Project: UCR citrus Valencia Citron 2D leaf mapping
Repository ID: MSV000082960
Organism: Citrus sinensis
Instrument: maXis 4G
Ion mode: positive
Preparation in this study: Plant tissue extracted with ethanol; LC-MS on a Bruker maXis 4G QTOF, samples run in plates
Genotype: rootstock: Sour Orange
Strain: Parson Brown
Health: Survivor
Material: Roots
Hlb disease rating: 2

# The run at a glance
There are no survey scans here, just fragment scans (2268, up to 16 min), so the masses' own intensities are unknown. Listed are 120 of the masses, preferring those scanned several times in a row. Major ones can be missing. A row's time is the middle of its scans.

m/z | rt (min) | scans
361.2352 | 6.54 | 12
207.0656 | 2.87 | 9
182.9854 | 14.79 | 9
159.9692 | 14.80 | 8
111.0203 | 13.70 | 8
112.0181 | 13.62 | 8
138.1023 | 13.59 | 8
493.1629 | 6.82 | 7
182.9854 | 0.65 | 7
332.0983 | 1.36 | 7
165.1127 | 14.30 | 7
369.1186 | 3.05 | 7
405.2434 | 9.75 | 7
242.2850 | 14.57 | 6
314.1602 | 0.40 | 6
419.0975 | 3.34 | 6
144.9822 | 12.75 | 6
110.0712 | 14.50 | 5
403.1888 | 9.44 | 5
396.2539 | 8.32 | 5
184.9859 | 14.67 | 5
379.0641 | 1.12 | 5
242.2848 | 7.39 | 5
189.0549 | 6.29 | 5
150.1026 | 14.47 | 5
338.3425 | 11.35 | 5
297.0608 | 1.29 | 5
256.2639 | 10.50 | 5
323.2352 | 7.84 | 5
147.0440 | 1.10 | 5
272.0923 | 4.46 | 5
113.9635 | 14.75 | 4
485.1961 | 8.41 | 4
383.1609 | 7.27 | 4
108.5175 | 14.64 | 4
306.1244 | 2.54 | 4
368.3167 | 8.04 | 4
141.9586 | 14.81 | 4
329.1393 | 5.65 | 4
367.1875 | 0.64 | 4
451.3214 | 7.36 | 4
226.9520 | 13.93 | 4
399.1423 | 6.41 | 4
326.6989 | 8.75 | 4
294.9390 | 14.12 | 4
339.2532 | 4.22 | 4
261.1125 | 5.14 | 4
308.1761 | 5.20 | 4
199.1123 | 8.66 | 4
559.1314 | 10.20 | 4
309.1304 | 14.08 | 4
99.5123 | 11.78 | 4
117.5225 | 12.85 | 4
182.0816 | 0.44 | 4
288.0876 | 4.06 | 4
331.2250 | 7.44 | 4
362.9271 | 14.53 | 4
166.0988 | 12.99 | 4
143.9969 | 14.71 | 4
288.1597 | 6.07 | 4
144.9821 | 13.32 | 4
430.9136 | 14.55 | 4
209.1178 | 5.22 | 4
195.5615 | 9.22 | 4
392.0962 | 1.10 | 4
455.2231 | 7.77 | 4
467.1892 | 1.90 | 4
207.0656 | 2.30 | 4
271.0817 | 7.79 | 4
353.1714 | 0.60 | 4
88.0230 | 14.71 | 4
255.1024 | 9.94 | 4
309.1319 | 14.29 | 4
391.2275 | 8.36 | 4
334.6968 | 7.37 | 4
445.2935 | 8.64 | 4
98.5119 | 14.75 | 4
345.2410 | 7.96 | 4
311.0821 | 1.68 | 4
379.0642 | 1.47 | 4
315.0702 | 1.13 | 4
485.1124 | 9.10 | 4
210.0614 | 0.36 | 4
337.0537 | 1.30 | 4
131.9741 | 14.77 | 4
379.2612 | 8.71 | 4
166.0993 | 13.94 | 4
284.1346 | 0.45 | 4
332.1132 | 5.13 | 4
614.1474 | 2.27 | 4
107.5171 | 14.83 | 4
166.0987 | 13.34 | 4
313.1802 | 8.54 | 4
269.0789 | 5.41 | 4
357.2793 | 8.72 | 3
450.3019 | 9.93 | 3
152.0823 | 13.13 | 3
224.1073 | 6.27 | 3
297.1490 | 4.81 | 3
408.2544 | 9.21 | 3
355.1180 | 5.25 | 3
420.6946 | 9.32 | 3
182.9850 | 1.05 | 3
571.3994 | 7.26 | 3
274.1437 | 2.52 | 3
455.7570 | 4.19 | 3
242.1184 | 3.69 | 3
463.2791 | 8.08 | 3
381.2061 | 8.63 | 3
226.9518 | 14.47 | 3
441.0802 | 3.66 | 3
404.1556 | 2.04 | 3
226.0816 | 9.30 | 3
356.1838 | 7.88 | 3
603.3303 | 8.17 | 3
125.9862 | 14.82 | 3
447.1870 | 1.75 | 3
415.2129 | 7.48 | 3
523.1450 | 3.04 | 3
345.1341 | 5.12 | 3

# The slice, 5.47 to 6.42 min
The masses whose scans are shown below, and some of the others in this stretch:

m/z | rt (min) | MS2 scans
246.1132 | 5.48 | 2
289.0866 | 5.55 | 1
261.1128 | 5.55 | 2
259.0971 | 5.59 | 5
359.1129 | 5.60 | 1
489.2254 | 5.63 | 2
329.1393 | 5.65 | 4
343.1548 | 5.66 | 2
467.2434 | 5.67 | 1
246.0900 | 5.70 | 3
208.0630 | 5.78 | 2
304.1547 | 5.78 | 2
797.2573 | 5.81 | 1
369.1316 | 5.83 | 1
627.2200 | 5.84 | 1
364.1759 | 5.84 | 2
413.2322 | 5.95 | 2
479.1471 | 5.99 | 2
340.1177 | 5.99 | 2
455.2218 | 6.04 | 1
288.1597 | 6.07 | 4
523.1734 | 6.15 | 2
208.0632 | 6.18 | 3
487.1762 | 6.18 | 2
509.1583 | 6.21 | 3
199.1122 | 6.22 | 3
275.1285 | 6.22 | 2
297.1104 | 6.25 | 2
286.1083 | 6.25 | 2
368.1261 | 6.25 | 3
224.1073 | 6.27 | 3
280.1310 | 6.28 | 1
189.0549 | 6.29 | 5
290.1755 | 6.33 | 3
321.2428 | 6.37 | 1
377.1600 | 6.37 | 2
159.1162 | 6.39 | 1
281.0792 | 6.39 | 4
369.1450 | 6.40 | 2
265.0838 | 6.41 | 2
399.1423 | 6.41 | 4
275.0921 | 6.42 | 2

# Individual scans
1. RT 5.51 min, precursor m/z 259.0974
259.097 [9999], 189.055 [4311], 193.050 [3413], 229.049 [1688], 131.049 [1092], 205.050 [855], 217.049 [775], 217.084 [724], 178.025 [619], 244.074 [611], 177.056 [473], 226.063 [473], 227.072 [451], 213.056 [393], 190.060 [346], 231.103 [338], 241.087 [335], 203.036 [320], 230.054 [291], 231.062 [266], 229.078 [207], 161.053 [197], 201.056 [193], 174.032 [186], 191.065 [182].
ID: Ion formula C15H15O4+; adduct and structure open. Estimated probability 1.00.
Assigned peaks:
m/z 259.097 C15H15O4+ precursor
m/z 244.074 C14H12O4+•
m/z 229.049 C13H9O4+
m/z 226.063 C14H10O3+•
m/z 217.049 C12H9O4+
m/z 205.050 C11H9O4+
m/z 193.050 C10H9O4+
m/z 189.055 C11H9O3+
m/z 131.049 C9H7O+

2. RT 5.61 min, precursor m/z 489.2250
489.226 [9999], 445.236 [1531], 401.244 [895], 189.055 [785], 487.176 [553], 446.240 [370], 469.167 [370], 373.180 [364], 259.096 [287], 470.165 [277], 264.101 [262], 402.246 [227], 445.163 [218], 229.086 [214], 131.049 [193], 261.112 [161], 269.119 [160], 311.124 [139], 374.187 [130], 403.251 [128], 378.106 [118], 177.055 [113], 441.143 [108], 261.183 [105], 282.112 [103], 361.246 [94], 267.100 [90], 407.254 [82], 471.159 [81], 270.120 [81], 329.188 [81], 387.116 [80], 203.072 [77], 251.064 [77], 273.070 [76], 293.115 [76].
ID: Ion C28H34NaO6+, likely [M+Na]+ of C28H34O6; structure open. Estimated probability 0.92.
Assigned peaks:
m/z 489.226 C28H34NaO6+ precursor
m/z 445.236 C27H34NaO4+
m/z 445.163 C25H26NaO6+
m/z 401.244 C26H34NaO2+
m/z 373.180 C25H25O3+
m/z 329.188 C22H26NaO+
m/z 311.124 C17H20NaO4+
m/z 293.115 C17H18NaO3+
m/z 267.100 C17H15O3+
m/z 261.183 C15H26NaO2+
m/z 261.112 C15H17O4+
m/z 259.096 C15H15O4+
m/z 229.086 C14H13O3+
m/z 189.055 C11H9O3+
m/z 177.055 C10H9O3+
m/z 131.049 C9H7O+

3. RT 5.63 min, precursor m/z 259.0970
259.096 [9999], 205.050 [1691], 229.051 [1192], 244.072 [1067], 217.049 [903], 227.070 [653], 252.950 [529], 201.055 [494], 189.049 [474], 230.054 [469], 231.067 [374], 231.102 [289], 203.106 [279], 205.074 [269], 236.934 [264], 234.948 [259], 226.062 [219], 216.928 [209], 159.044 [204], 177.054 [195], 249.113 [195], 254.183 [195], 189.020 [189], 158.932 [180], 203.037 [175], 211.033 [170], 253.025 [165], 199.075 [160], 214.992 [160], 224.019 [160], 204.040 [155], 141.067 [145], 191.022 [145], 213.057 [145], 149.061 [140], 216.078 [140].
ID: Ion formula C15H15O4+; adduct and structure open. Estimated probability 1.00.
Possible structures for C15H14O4 [M+H]+ (probability):
Ptaeroxylin, CC1=CCc2c(cc3oc(C)cc(=O)c3c2O)OC1 0.20
other 0.80
Assigned peaks:
m/z 259.096 C15H15O4+ precursor
m/z 244.072 C14H12O4+•
m/z 227.070 C14H11O3+
m/z 226.062 C14H10O3+•
m/z 217.049 C12H9O4+
m/z 205.050 C11H9O4+
m/z 203.106 C13H15O2+
m/z 201.055 C12H9O3+
m/z 199.075 C13H11O2+
m/z 177.054 C10H9O3+
m/z 159.044 C10H7O2+

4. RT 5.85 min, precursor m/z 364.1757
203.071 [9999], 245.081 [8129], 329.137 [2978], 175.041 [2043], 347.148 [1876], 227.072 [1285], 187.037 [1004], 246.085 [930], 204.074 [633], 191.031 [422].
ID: Ion formula C19H26NO6+; adduct and structure open. Estimated probability 1.00. Likely class: Coumarins and derivatives.
Assigned peaks:
m/z 347.148 C19H23O6+
m/z 329.137 C19H21O5+
m/z 245.081 C14H13O4+
m/z 203.071 C12H11O3+

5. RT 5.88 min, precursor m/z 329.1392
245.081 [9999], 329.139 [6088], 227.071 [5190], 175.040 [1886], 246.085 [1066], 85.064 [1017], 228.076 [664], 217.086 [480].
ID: Ion formula C19H21O5+; adduct and structure open. Estimated probability 1.00. Likely class: Coumarins and derivatives. May be an in-source fragment.
Assigned peaks:
m/z 329.139 C19H21O5+ precursor
m/z 245.081 C14H13O4+
m/z 227.071 C14H11O3+
m/z 217.086 C13H13O3+
m/z 175.040 C10H7O3+
m/z 85.064 C5H9O+

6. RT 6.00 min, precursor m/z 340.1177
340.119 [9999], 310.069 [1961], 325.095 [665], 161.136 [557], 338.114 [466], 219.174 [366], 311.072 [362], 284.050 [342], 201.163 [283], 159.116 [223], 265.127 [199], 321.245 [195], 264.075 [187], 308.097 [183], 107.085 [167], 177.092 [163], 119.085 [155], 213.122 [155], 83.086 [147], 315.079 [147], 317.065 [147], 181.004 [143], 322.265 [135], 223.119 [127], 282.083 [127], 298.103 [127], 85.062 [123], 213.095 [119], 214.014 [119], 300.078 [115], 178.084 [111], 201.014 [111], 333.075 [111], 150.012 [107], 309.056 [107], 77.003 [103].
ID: Tentative composition C19H18NO5+. This scan alone may not settle the call.

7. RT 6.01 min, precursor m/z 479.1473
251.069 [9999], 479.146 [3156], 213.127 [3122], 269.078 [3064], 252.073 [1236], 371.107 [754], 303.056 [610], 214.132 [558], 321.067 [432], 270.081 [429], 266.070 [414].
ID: Ion formula C28H24NaO6+; adduct and structure open. Estimated probability 0.99.
Assigned peaks:
m/z 479.146 C28H24NaO6+ precursor
m/z 371.107 C27H15O2+
m/z 269.078 C14H14NaO4+
m/z 251.069 C14H12NaO3+
m/z 213.127 C15H17O+

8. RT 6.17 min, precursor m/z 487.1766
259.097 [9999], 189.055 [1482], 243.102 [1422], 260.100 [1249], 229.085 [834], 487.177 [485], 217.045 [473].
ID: Ion formula C29H27O7+; adduct and structure open. This ion alone may not settle the call. Estimated probability 0.91.
Assigned peaks:
m/z 487.177 C29H27O7+ precursor
m/z 259.097 C15H15O4+
m/z 243.102 C15H15O3+
m/z 229.085 C14H13O3+
m/z 189.055 C11H9O3+

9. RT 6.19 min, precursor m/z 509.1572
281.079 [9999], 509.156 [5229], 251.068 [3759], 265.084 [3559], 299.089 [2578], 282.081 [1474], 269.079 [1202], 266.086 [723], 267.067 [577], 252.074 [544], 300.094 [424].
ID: Ion C29H26NaO7+, likely [M+Na]+ of C29H26O7; structure open. Estimated probability 0.92. Likely class: Coumarins and derivatives.
Assigned peaks:
m/z 509.156 C29H26NaO7+ precursor
m/z 299.089 C15H16NaO5+
m/z 281.079 C15H14NaO4+
m/z 269.079 C14H14NaO4+
m/z 265.084 C15H14NaO3+
m/z 251.068 C14H12NaO3+

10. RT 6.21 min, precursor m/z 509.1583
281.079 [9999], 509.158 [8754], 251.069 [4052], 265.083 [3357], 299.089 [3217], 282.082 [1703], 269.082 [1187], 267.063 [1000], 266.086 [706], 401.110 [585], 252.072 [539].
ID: Ion C29H26NaO7+, likely [M+Na]+ of C29H26O7; structure open. Estimated probability 0.91. Likely class: Coumarins and derivatives.
Assigned peaks:
m/z 509.158 C29H26NaO7+ precursor
m/z 299.089 C15H16NaO5+
m/z 281.079 C15H14NaO4+
m/z 267.063 C14H12NaO4+
m/z 265.083 C15H14NaO3+
m/z 251.069 C16H11O3+

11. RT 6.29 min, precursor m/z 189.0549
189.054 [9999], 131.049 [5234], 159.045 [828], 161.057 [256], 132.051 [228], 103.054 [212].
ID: Ion formula C11H9O3+; adduct and structure open. Estimated probability 1.00.
Possible structures for C11H10O4 [M+H-H2O]+ (probability):
8-(hydroxymethyl)-7-methoxy-2H-chromen-2-one, COc1ccc2ccc(=O)oc2c1CO 0.11
other 0.89
Assigned peaks:
m/z 189.054 C11H9O3+ precursor
m/z 159.045 C10H7O2+
m/z 131.049 C9H7O+
m/z 103.054 C8H7+

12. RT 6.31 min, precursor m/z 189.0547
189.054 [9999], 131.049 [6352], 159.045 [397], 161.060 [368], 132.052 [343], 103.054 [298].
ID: Ion formula C11H9O3+; adduct and structure open. Estimated probability 1.00.
Possible structures for C11H10O4 [M+H-H2O]+ (probability):
8-(hydroxymethyl)-7-methoxy-2H-chromen-2-one, COc1ccc2ccc(=O)oc2c1CO 0.11
other 0.89
Assigned peaks:
m/z 189.054 C11H9O3+ precursor
m/z 161.060 C10H9O2+
m/z 159.045 C10H7O2+
m/z 131.049 C9H7O+
m/z 103.054 C8H7+

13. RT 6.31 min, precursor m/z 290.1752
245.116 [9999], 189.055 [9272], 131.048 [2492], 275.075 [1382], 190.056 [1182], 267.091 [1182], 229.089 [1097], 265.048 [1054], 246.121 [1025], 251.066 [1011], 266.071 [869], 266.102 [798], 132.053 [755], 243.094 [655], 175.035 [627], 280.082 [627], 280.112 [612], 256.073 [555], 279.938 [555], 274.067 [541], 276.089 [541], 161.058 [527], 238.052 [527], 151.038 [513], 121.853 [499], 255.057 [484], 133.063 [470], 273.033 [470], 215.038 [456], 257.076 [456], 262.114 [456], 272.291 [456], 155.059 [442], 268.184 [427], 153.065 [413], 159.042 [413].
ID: Ion formula C17H24NO3+; adduct and structure open. Estimated probability 0.97.
Assigned peaks:
m/z 245.116 C15H17O3+
m/z 189.055 C11H9O3+
m/z 151.038 C8H7O3+
m/z 131.048 C9H7O+

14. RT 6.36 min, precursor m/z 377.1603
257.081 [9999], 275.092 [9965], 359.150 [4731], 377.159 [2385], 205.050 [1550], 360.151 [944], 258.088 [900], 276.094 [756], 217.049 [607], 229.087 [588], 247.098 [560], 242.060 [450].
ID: Ion C20H25O7+, likely [M+H]+ of C20H24O7; structure open. Estimated probability 0.98. Likely class: Coumarins and derivatives.
Assigned peaks:
m/z 377.159 C20H25O7+ precursor
m/z 359.150 C20H23O6+
m/z 275.092 C15H15O5+
m/z 257.081 C15H13O4+
m/z 217.049 C12H9O4+
m/z 205.050 C11H9O4+

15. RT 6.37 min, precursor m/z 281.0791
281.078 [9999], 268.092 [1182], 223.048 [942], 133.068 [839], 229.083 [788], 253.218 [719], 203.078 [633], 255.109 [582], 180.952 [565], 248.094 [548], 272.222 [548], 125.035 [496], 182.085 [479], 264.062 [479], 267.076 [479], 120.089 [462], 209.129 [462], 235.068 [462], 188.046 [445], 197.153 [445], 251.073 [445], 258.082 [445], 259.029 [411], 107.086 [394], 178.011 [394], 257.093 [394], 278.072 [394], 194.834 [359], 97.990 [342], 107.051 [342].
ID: Ion formula C15H14NaO4+; adduct and structure open. This ion alone may not settle the call.

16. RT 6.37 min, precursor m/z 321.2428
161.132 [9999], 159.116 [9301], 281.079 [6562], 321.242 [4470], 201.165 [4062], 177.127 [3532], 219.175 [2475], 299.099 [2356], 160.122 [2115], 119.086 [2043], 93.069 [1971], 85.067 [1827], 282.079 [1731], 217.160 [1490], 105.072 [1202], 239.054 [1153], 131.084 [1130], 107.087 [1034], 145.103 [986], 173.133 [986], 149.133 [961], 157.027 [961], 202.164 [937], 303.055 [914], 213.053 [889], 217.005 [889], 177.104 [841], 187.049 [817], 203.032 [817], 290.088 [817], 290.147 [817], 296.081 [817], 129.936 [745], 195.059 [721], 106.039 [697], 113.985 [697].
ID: Ion formula C20H33O3+; adduct and structure open. Estimated probability 0.99. Likely class: Prenol lipids.
Assigned peaks:
m/z 321.242 C20H33O3+ precursor
m/z 219.175 C15H23O+
m/z 201.165 C15H21+
m/z 177.127 C12H17O+
m/z 161.132 C12H17+
m/z 159.116 C12H15+
m/z 149.133 C11H17+
m/z 119.086 C9H11+
m/z 93.069 C7H9+

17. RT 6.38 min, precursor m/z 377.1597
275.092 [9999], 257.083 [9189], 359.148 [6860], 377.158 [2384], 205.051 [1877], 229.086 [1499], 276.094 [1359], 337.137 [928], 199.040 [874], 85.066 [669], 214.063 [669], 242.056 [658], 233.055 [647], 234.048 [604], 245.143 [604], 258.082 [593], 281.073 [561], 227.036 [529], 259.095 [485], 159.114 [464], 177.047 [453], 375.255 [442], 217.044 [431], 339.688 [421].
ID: Ion formula C20H25O7+; adduct and structure open. This scan alone may not settle the call. Estimated probability 0.94.
Possible structures for C20H24O7 [M+H]+ (probability):
Grandmarin isovalerate, COc1cc2c(c3oc(=O)ccc13)C(O)C(OC(=O)CC(C)C)C(C)(C)O2 0.08
C=C(COC(=O)C(C)(C)C)C(O)C(O)c1c(OC)ccc2ccc(=O)oc12 0.03
other 0.89
Assigned peaks:
m/z 377.158 C20H25O7+ precursor
m/z 359.148 C20H23O6+
m/z 275.092 C15H15O5+
m/z 229.086 C14H13O3+
m/z 85.066 C5H9O+

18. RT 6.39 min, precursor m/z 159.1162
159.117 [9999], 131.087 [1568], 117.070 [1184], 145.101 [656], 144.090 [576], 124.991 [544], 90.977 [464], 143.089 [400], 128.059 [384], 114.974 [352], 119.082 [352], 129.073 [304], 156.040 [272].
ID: Precursor loses C3H6 to 117.070. Small ions: 145.101 C11H13+, 117.070 C9H9+.

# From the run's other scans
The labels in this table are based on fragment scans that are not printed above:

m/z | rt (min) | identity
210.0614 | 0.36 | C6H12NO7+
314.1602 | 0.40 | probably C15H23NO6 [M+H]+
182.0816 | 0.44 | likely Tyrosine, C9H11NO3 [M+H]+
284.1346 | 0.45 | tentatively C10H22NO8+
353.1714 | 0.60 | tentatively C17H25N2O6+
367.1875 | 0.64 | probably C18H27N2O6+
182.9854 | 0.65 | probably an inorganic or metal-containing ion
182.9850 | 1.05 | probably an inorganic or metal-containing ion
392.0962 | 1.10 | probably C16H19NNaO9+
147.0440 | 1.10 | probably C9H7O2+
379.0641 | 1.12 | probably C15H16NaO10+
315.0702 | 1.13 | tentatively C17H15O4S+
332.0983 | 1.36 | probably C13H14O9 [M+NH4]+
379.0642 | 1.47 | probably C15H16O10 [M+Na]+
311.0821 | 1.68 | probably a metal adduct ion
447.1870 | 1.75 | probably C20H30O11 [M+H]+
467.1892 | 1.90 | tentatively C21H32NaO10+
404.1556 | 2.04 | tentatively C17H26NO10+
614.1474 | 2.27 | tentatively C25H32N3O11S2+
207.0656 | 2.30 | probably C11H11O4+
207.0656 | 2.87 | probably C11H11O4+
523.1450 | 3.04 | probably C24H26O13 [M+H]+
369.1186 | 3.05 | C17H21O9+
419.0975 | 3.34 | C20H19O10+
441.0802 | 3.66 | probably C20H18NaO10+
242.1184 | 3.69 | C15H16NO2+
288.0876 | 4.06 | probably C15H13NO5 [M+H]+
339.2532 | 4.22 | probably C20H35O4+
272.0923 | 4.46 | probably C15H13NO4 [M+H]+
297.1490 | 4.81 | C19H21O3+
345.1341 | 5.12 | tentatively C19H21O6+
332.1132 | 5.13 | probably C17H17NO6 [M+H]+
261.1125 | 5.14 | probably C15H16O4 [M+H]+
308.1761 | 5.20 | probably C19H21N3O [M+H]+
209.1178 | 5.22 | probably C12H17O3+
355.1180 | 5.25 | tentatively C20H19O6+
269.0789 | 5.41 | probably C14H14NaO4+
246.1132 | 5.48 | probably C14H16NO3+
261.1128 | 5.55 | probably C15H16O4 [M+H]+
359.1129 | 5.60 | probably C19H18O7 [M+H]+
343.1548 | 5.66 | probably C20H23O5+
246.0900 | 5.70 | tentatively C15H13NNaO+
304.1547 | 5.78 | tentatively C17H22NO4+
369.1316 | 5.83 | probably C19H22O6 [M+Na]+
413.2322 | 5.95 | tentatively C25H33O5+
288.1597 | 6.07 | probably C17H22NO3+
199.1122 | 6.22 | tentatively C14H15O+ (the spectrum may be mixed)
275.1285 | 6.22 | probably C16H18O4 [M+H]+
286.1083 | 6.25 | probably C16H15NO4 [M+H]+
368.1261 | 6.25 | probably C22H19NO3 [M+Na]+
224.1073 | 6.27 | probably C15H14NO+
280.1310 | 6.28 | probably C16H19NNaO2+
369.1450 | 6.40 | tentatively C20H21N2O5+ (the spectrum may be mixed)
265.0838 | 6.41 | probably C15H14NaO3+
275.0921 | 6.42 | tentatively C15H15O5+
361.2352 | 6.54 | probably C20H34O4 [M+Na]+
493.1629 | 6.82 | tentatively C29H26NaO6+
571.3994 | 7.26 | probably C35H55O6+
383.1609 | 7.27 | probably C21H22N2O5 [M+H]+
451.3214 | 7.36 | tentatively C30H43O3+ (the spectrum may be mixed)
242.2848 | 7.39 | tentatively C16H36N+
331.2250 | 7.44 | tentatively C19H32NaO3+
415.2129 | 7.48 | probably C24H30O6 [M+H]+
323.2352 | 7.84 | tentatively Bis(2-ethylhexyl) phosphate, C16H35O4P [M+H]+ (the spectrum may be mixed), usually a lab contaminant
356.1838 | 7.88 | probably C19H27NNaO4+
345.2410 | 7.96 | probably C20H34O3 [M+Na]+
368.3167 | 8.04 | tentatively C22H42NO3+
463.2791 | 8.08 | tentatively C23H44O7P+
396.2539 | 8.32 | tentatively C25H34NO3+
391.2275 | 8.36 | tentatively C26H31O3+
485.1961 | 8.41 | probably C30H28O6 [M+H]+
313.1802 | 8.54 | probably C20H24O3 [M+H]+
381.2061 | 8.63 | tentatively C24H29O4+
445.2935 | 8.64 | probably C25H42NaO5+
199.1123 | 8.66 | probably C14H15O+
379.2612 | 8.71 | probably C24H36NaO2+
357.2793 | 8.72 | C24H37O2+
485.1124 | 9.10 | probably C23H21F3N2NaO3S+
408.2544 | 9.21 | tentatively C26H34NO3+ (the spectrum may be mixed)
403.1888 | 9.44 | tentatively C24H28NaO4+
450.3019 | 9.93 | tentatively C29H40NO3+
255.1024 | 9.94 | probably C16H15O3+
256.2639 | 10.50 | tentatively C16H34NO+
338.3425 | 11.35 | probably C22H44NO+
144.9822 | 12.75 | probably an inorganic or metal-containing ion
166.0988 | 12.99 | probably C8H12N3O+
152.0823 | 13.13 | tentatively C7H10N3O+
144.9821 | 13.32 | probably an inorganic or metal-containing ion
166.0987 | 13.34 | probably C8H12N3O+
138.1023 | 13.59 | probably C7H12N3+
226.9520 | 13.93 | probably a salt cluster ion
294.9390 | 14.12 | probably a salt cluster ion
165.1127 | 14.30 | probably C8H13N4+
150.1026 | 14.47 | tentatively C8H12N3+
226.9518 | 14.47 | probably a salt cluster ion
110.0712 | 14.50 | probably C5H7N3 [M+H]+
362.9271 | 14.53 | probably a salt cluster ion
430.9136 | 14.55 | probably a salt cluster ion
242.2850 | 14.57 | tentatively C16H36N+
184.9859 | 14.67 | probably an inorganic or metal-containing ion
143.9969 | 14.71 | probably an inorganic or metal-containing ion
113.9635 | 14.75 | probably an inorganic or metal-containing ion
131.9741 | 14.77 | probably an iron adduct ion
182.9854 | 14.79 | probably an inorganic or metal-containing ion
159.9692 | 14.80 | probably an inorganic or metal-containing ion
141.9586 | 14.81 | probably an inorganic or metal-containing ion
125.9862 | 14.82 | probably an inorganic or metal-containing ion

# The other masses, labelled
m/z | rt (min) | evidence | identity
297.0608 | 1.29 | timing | probably [M+H-H2O]+ of the molecule that gives 332.0983 (C13H14O9)
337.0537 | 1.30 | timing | probably [M+Na]+ of the molecule that gives 332.0983 (C13H14O9)
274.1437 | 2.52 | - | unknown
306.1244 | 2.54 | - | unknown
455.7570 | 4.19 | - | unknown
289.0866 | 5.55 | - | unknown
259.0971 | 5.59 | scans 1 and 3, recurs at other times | C15H15O4+ (perhaps background, or a peak's tail)
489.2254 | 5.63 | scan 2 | probably C28H34O6 [M+Na]+
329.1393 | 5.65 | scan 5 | C19H21O5+
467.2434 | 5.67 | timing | probably [M+H]+ of the molecule that gives 489.2254 (C28H34O6)
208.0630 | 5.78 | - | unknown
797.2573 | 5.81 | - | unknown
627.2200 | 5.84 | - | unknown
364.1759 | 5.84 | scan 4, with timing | probably [M+NH4]+ of the molecule that gives 369.1316 (C19H22O6)
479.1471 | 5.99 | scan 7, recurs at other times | C28H24NaO6+ (perhaps background, or a peak's tail)
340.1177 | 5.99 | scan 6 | tentatively C19H18NO5+
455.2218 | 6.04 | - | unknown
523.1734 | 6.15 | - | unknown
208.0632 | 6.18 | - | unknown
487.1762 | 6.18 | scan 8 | probably C29H27O7+
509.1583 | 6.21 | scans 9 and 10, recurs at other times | probably C29H26O7 [M+Na]+ (perhaps background, or a peak's tail)
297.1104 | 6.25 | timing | probably [M+Na]+ of the molecule that gives 275.1285 (C16H18O4)
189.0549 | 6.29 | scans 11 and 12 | C11H9O3+
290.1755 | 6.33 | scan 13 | C17H24NO3+
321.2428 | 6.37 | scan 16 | C20H33O3+
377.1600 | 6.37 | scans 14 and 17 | probably C20H24O7 [M+H]+
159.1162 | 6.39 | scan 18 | unknown
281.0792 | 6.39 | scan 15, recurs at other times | probably C15H14NaO4+ (perhaps background, or a peak's tail)
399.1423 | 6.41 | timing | probably [M+Na]+ of the molecule that gives 377.1600 (C20H24O7)
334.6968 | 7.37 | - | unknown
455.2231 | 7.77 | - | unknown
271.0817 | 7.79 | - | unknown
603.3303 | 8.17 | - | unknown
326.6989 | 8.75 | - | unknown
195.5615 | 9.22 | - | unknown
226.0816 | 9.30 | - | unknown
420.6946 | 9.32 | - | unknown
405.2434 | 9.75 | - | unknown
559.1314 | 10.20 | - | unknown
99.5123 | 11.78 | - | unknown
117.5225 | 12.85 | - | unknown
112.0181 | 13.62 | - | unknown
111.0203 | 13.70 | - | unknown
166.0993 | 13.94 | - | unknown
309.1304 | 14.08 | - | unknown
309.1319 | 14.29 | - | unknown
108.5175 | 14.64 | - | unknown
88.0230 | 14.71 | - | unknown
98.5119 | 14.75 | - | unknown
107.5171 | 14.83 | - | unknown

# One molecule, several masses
- At 1.36 min, 3 masses probably come from one molecule, C13H14O9: 332.0983 [M+NH4]+, 337.0537 [M+Na]+ and 297.0608 [M+H-H2O]+.
- At 5.63 min, 2 masses probably come from one molecule, C28H34O6: 489.2254 [M+Na]+ and 467.2434 [M+H]+.
- At 5.83 min, 2 masses probably come from one molecule, C19H22O6: 369.1316 [M+Na]+ and 364.1759 [M+NH4]+.
- At 6.22 min, 2 masses probably come from one molecule, C16H18O4: 275.1285 [M+H]+ and 297.1104 [M+Na]+.
- At 6.37 min, 2 masses probably come from one molecule, C20H24O7: 377.1600 [M+H]+ and 399.1423 [M+Na]+.